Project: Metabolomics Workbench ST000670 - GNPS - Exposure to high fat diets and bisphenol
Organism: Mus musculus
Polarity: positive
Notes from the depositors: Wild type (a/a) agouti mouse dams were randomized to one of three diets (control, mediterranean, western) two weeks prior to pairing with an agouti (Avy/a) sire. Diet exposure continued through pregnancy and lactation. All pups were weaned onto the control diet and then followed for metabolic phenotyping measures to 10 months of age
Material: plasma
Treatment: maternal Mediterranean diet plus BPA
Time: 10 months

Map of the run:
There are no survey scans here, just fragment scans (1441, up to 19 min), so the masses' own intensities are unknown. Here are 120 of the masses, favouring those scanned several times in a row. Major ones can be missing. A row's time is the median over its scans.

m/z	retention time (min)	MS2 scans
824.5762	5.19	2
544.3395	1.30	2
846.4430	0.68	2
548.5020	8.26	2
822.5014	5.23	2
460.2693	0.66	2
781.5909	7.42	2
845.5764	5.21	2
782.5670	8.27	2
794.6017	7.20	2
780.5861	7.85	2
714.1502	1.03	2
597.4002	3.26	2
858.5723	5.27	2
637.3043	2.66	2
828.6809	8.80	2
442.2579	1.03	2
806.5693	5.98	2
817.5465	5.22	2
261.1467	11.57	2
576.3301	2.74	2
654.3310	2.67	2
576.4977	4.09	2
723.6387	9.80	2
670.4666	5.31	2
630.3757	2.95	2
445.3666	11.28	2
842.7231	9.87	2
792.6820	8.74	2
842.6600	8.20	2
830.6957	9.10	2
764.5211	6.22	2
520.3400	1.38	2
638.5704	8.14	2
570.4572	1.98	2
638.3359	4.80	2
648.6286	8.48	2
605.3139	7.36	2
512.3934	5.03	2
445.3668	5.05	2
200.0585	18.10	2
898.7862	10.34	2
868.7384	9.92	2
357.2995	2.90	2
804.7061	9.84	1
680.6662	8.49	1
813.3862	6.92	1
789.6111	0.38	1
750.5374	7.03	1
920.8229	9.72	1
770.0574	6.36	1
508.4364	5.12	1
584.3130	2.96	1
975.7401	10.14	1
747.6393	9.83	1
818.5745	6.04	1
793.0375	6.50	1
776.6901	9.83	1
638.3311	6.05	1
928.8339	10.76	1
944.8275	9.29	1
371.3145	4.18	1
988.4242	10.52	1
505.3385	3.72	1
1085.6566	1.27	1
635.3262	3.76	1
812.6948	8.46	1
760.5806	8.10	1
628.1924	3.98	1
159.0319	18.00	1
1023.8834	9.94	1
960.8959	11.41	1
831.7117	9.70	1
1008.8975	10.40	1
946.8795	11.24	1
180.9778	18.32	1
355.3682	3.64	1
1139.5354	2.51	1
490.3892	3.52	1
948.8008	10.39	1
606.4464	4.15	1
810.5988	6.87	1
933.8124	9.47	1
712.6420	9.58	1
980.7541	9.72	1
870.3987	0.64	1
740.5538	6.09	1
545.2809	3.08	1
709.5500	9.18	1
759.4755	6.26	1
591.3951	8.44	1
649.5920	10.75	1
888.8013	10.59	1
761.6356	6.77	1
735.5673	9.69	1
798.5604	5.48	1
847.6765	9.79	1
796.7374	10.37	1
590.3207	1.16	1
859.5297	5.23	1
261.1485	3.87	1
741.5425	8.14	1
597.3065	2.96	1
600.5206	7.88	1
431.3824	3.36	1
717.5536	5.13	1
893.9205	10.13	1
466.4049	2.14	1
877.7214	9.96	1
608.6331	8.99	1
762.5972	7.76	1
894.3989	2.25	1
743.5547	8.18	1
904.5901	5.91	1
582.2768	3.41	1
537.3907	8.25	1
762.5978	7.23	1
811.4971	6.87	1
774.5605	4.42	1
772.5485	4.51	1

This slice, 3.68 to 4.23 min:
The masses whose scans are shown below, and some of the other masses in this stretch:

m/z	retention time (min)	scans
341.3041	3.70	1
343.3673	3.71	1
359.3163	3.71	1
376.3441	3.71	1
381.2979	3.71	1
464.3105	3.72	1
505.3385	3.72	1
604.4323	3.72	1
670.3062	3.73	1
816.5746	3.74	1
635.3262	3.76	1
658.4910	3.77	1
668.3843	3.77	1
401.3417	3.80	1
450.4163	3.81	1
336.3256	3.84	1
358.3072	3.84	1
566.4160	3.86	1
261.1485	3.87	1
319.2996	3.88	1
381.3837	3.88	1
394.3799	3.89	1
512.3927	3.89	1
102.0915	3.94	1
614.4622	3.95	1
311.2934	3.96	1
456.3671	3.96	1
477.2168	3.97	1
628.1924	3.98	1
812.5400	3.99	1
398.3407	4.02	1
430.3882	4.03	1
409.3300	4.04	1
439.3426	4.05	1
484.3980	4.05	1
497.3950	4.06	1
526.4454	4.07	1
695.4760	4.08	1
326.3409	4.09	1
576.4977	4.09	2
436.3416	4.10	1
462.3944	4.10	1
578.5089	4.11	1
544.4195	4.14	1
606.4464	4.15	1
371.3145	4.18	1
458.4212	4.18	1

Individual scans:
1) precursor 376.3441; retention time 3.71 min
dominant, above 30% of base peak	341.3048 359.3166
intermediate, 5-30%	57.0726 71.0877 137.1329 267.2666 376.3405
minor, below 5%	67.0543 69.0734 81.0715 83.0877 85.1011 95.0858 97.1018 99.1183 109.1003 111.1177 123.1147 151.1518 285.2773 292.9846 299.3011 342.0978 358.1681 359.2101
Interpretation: Likely formula C21H42O4 ([M+NH4]+, ion C21H46NO4+). Estimated probability 0.99. Likely class: Glycerolipids.
Assigned peaks:
- 137.1329: C10H17+
- 341.3048: C21H41O3+ loss of H2O + NH3
- 359.3166: C21H43O4+ loss of NH3
- 376.3405: precursor

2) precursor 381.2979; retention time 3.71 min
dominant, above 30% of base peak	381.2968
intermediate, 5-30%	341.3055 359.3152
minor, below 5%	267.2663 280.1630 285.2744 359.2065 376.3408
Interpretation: Appears at about the same time as scan 1, and together they fit one molecule, C21H42O4, as [M+NH4]+ there and [M+Na]+ here. Tentatively the lipid MG 18:0 (C21H42O4, [M+Na]+). Another ion of the same compound would help confirm this. Estimated probability 0.59.
Assigned peaks:
- 341.3055: C21H41O3+ loss of HNaO
- 381.2968: precursor

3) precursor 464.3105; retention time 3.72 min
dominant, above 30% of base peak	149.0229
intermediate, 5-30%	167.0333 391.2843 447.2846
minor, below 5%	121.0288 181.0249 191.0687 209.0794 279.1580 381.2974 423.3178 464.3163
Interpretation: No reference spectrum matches. Tentative formulas, best first: C25H42N3O5+, score 0.48. Precursor loses NH3 to 447.2846.

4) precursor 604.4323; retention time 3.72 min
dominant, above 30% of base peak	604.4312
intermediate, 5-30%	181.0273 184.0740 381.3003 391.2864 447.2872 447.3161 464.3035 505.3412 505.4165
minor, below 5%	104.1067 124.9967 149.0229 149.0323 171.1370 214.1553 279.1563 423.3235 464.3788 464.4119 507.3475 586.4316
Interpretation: lysophosphatidylcholine; LPC 24:2; C32H62NO7P; [M+H]+.
Assigned peaks:
- 104.1067: C5H14NO+
- 149.0229: C8H5O3+
- 171.1370: C10H19O2+
- 184.0740: C5H15NO4P+
- 381.3003: C23H41O4+
- 447.2872: C23H44O6P+
- 464.4119: C29H54NO3+
- 505.3412: C30H50O4P+
- 604.4312: precursor

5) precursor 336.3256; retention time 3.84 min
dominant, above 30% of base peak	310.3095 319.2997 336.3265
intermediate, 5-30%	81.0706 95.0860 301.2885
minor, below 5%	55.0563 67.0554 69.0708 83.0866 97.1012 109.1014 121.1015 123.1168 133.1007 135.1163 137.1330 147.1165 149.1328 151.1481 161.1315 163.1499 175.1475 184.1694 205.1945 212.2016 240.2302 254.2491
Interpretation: Composition C22H42NO+; not identified further. This scan alone may not settle the call. Estimated probability 0.94.
Assigned peaks:
- 69.0708: C5H9+
- 81.0706: C6H9+
- 83.0866: C6H11+
- 95.0860: C7H11+
- 97.1012: C7H13+
- 109.1014: C8H13+
- 121.1015: C9H13+
- 123.1168: C9H15+
- 133.1007: C10H13+
- 135.1163: C10H15+
- 137.1330: C10H17+
- 147.1165: C11H15+
- 149.1328: C11H17+
- 175.1475: C13H19+
- 254.2491: C16H32NO+ loss of C6H10
- 301.2885: C22H37+ loss of H2O + NH3
- 310.3095: C20H40NO+ loss of C2H2
- 319.2997: C22H39O+ loss of NH3
- 336.3265: precursor

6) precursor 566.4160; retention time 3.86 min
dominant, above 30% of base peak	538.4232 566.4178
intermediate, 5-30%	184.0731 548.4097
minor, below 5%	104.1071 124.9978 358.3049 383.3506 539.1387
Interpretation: Likely the lipid LPC 21:0 (C29H60NO7P, [M+H]+). Estimated probability 0.71.
Assigned peaks:
- 184.0731: C5H15NO4P+
- 538.4232: C28H61NO6P+ loss of CO
- 548.4097: C29H59NO6P+ loss of H2O
- 566.4178: precursor

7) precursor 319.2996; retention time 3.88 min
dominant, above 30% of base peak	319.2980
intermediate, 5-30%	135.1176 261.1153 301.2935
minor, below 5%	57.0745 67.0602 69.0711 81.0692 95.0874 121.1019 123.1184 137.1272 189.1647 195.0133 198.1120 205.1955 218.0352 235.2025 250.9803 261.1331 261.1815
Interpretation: Best ion formula, uncertain: C22H39O+.

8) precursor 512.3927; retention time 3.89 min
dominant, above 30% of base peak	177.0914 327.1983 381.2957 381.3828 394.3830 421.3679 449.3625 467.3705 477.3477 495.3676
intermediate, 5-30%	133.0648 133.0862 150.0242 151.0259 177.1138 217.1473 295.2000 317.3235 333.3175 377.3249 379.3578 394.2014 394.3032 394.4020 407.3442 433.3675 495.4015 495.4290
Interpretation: Likely formula C29H50O6 ([M+NH4]+, ion C29H54NO6+). This scan alone may not settle the call. Estimated probability 0.77.
Assigned peaks:
- 133.0648: C9H9O+
- 151.0259: C7H5NO3+•
- 177.0914: C11H13O2+
- 217.1473: C14H19NO+•
- 333.3175: C23H41O+
- 377.3249: C21H45O5+
- 379.3578: C25H47O2+
- 394.4020: C26H52NO+
- 421.3679: C27H49O3+ loss of C2H5NO3
- 433.3675: C28H49O3+ loss of CH5NO3
- 449.3625: C28H49O4+ loss of CH5NO2
- 467.3705: C28H51O5+ loss of CH3NO
- 495.3676: C29H51O6+ loss of NH3

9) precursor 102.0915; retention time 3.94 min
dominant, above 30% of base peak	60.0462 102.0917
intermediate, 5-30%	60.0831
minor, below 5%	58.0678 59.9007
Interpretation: Best ion formula, uncertain: C5H12NO+.

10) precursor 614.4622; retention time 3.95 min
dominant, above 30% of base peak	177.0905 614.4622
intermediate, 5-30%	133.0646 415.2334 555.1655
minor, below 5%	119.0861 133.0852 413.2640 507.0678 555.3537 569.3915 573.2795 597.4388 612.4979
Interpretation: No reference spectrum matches. Tentative formulas, best first: C34H64NO8+, score 0.75. Assuming C34H64NO8+: fragments: 597.4388 C34H61O8+, 415.2334 C21H35O8+, 177.0905 C11H13O2+, 133.0646 C9H9O+.

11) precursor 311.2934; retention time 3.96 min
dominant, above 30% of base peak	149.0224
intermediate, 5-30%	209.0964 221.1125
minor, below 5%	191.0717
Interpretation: Best ion formula, uncertain: C20H39O2+.

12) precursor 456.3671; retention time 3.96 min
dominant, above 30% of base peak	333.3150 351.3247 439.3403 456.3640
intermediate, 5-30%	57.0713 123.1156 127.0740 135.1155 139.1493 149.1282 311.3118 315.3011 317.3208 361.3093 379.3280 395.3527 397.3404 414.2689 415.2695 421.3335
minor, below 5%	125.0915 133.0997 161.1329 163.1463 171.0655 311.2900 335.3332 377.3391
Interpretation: Likely formula C26H46O5 ([M+NH4]+, ion C26H50NO5+). Estimated probability 0.96.
Assigned peaks:
- 139.1493: C10H19+
- 317.3208: C23H41+
- 333.3150: C23H41O+
- 335.3332: C23H43O+
- 351.3247: C23H43O2+
- 361.3093: C24H41O2+
- 395.3527: C25H47O3+ loss of CH3NO2
- 421.3335: C26H45O4+ loss of H2O + NH3
- 439.3403: C26H47O5+ loss of NH3
- 456.3640: precursor
Possible structures for C26H46O5 [M+NH4]+ (probability):
- CCCCCCCCCCCCCCCCCC=C1CC(CO)(COC(C)=O)OC1=O 0.46
- not listed 0.54

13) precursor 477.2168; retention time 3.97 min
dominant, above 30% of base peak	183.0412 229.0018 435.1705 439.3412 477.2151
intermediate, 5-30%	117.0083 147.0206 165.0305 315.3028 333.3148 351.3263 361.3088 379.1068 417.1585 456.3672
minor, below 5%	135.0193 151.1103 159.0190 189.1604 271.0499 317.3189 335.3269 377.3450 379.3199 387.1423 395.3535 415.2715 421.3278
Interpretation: Best ion formula, uncertain: C22H39O7P2+. Estimated probability 0.70.
Assigned peaks:
- 147.0206: C5H8O3P+
- 165.0305: C5H10O4P+
- 229.0018: C5H11O6P2+
- 379.1068: C15H25O7P2+ loss of C7H14
- 417.1585: C19H31O6P2+ loss of C3H8O
- 435.1705: C19H33O7P2+ loss of C3H6
- 477.2151: precursor

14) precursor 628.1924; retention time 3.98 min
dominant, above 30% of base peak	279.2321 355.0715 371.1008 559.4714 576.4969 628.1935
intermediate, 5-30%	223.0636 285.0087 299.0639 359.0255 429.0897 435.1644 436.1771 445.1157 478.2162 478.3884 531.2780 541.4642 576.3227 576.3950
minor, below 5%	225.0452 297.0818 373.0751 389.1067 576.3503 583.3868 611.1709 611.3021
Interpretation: Reads as siloxane background ion. This scan alone may not settle the call. Estimated probability 0.93.

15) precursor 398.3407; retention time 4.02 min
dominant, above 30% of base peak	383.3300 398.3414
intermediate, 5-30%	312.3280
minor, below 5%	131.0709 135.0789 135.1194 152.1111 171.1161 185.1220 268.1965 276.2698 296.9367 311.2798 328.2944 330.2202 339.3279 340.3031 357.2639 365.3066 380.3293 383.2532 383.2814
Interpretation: Best ion formula, uncertain: C27H44NO+.

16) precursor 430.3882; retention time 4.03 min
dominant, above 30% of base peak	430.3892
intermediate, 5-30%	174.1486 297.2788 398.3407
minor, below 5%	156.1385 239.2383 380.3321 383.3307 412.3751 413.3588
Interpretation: Composition C25H52NO4+; not identified further. Estimated probability 0.98. Likely class: Fatty Acyls. Possibly formed in the source.
Assigned peaks:
- 156.1385: C9H18NO+
- 174.1486: C9H20NO2+
- 297.2788: C19H37O2+
- 430.3892: precursor

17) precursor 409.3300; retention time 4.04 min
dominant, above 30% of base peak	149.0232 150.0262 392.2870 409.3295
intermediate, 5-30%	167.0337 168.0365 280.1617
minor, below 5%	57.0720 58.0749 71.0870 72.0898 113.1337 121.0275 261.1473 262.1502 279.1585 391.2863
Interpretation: Best ion formula, uncertain: C23H46NaO4+. Another ion of the same compound would help confirm this.

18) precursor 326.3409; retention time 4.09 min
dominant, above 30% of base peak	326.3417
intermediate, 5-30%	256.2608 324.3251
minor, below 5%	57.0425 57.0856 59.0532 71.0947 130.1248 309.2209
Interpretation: Best ion formula, uncertain: C21H44NO+. Possibly formed in the source.

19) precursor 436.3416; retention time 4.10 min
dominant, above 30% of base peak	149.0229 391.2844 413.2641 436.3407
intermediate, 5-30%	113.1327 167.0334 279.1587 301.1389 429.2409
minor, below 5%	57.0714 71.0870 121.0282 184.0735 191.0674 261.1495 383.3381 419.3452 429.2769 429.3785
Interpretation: Likely formula C26H42O4 ([M+NH4]+, ion C26H46NO4+). Estimated probability 0.88. Likely class: Benzene and substituted derivatives. This scan alone may not settle the call.
Assigned peaks:
- 113.1327: C8H17+
- 149.0229: C8H5O3+
- 167.0334: C8H7O4+
- 279.1587: C16H23O4+
- 391.2844: C24H39O4+ loss of C2H7N
- 436.3407: precursor

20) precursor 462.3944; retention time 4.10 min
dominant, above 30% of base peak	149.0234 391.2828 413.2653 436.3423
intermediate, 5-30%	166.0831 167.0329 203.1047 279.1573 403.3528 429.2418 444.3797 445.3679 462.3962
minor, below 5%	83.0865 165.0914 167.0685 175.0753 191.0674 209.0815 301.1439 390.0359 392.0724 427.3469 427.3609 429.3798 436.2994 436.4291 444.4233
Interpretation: Best ion formula, uncertain: C29H52NO3+. This scan alone may not settle the call. Much of the strong signal is not assigned to this ion.

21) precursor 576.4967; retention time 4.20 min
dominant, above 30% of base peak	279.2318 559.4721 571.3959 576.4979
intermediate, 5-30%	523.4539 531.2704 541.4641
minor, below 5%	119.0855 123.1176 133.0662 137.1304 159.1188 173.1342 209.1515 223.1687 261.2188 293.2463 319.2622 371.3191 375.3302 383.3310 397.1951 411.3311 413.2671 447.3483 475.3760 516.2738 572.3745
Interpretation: Likely formula C36H62O4 ([M+NH4]+, ion C36H66NO4+). Estimated probability 0.92.
Assigned peaks:
- 119.0855: C9H11+
- 279.2318: C18H31O2+
- 523.4539: C36H59O2+ loss of 2 H2O + NH3
- 541.4641: C36H61O3+ loss of H2O + NH3
- 559.4721: C36H63O4+ loss of NH3
- 576.4979: precursor

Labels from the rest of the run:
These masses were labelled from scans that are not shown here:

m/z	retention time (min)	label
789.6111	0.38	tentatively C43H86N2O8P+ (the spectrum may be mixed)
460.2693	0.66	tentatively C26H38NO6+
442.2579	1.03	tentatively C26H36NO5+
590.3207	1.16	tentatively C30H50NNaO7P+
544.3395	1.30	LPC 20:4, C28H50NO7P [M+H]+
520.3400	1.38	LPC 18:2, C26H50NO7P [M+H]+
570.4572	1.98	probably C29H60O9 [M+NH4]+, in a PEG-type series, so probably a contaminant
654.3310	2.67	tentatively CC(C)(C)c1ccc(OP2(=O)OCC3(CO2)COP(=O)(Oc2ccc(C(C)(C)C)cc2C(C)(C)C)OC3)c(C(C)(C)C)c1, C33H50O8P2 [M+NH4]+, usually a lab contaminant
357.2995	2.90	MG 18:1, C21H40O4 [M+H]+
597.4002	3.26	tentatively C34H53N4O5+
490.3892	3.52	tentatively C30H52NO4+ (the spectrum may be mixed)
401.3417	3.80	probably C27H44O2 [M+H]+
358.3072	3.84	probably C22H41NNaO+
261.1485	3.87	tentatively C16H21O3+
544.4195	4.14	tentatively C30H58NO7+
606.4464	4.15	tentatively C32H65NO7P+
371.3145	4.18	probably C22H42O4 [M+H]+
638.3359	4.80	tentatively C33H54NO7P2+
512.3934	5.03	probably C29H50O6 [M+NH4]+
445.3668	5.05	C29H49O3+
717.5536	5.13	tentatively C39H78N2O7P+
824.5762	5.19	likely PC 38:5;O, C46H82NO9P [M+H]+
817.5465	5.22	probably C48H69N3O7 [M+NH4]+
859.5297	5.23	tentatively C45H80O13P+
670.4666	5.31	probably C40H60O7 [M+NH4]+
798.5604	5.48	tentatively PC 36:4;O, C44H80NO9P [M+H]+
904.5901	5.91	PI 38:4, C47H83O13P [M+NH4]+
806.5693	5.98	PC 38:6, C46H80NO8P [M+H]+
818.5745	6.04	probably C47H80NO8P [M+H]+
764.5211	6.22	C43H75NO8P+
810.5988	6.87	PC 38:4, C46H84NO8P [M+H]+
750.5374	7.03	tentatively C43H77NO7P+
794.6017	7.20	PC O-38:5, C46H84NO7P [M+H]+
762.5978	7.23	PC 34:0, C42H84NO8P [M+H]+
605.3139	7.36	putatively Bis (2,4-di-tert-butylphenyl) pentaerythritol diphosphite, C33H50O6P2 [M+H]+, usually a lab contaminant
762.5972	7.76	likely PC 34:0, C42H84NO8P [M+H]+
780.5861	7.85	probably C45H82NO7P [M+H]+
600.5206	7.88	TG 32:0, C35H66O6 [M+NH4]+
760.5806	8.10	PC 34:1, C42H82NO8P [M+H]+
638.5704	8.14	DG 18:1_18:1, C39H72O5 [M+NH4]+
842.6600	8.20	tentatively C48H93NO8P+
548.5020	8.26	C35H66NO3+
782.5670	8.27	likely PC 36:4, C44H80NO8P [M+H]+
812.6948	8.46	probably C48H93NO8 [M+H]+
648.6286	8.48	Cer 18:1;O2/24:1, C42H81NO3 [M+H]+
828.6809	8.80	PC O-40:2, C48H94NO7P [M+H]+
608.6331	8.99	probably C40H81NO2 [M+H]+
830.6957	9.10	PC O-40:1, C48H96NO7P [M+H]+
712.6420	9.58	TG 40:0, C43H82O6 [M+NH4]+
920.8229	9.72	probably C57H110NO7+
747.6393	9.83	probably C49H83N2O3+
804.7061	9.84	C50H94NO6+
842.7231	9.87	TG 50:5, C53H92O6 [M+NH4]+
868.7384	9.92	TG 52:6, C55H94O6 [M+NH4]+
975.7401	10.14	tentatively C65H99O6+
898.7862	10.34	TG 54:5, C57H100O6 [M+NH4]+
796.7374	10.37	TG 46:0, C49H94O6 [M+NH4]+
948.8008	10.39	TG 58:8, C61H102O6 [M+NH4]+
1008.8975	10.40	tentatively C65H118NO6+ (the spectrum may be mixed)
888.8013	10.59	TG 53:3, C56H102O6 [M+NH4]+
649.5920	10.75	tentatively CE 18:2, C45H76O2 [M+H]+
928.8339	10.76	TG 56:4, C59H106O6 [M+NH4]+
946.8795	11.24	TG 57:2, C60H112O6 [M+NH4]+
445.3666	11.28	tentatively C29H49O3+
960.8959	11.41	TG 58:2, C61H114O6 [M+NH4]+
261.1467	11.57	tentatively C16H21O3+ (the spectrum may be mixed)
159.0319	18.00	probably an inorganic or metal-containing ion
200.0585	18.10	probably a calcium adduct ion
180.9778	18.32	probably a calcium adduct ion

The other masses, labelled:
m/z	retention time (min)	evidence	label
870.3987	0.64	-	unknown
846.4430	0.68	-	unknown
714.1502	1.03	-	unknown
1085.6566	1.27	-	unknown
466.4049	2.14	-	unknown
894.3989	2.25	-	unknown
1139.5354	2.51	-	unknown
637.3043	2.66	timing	probably [M+H]+ of the molecule that gives 654.3310 (C33H50O8P2), usually a lab contaminant
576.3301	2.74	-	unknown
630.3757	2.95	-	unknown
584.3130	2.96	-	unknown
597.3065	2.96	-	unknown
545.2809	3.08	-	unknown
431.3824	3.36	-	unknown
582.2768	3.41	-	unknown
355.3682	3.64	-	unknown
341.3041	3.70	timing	probably [M+H-H2O]+ of the molecule that gives 381.2979 (tentatively MG 18:0)
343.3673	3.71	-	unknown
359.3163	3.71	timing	probably [M+H]+ of the molecule that gives 381.2979 (tentatively MG 18:0)
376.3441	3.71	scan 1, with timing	probably [M+NH4]+ of the molecule that gives 381.2979 (tentatively MG 18:0)
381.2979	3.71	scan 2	tentatively MG 18:0, C21H42O4 [M+Na]+
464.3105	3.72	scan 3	unknown
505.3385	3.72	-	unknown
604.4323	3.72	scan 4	LPC 24:2, C32H62NO7P [M+H]+
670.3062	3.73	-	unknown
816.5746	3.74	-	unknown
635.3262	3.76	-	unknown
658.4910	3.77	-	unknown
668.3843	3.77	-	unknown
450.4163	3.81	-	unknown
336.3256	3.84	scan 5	probably C22H42NO+
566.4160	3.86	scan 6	likely LPC 21:0, C29H60NO7P [M+H]+
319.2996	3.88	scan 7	tentatively C22H39O+
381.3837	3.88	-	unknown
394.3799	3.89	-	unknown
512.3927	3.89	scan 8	probably C29H50O6 [M+NH4]+
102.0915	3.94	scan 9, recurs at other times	tentatively C5H12NO+ (perhaps background, or a peak's tail)
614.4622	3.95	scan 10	unknown
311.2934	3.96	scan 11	tentatively C20H39O2+
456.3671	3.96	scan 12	probably C26H46O5 [M+NH4]+
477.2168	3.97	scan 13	tentatively C22H39O7P2+
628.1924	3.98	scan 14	probably a siloxane background ion
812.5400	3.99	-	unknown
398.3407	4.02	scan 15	tentatively C27H44NO+
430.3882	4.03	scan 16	C25H52NO4+
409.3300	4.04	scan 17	tentatively C23H46NaO4+
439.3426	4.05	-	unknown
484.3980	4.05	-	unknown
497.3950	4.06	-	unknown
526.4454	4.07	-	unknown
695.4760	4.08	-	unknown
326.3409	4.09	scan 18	tentatively C21H44NO+
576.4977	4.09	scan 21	probably C36H62O4 [M+NH4]+
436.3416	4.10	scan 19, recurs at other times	probably C26H42O4 [M+NH4]+ (perhaps background, or a peak's tail)
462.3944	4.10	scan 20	tentatively C29H52NO3+ (the spectrum may be mixed)
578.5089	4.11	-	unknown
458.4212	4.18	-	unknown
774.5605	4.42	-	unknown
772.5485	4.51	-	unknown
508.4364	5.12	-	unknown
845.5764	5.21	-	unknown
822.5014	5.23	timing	probably [M+Na]+ of the molecule that gives 817.5465 (C48H69N3O7)
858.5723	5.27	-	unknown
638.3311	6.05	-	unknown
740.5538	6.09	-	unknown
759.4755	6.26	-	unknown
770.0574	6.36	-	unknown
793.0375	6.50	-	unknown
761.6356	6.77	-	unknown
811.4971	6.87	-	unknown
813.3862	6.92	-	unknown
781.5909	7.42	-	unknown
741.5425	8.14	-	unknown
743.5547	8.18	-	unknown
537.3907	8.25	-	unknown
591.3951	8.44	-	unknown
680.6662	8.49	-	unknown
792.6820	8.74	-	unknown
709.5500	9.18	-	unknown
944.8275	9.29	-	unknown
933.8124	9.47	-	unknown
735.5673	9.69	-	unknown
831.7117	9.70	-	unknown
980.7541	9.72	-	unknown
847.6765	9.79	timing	probably [M+Na]+ of the molecule that gives 842.7231 (TG 50:5)
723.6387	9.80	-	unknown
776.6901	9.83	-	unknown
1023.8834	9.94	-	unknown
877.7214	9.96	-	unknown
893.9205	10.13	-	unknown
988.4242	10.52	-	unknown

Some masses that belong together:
- At 2.67 min, 2 masses probably come from one molecule, tentatively CC(C)(C)c1ccc(OP2(=O)OCC3(CO2)COP(=O)(Oc2ccc(C(C)(C)C)cc2C(C)(C)C)OC3)c(C(C)(C)C)c1 (C33H50O8P2), usually a lab contaminant: 654.3310 [M+NH4]+ and 637.3043 [M+H]+.
- At 3.71 min, 4 masses probably come from one molecule, tentatively MG 18:0 (C21H42O4): 381.2979 [M+Na]+, 359.3163 [M+H]+, 376.3441 [M+NH4]+ and 341.3041 [M+H-H2O]+.
- At 5.22 min, 2 masses probably come from one molecule, C48H69N3O7: 817.5465 [M+NH4]+ and 822.5014 [M+Na]+.
- At 9.87 min, 2 masses probably come from one molecule, TG 50:5 (C53H92O6): 842.7231 [M+NH4]+ and 847.6765 [M+Na]+.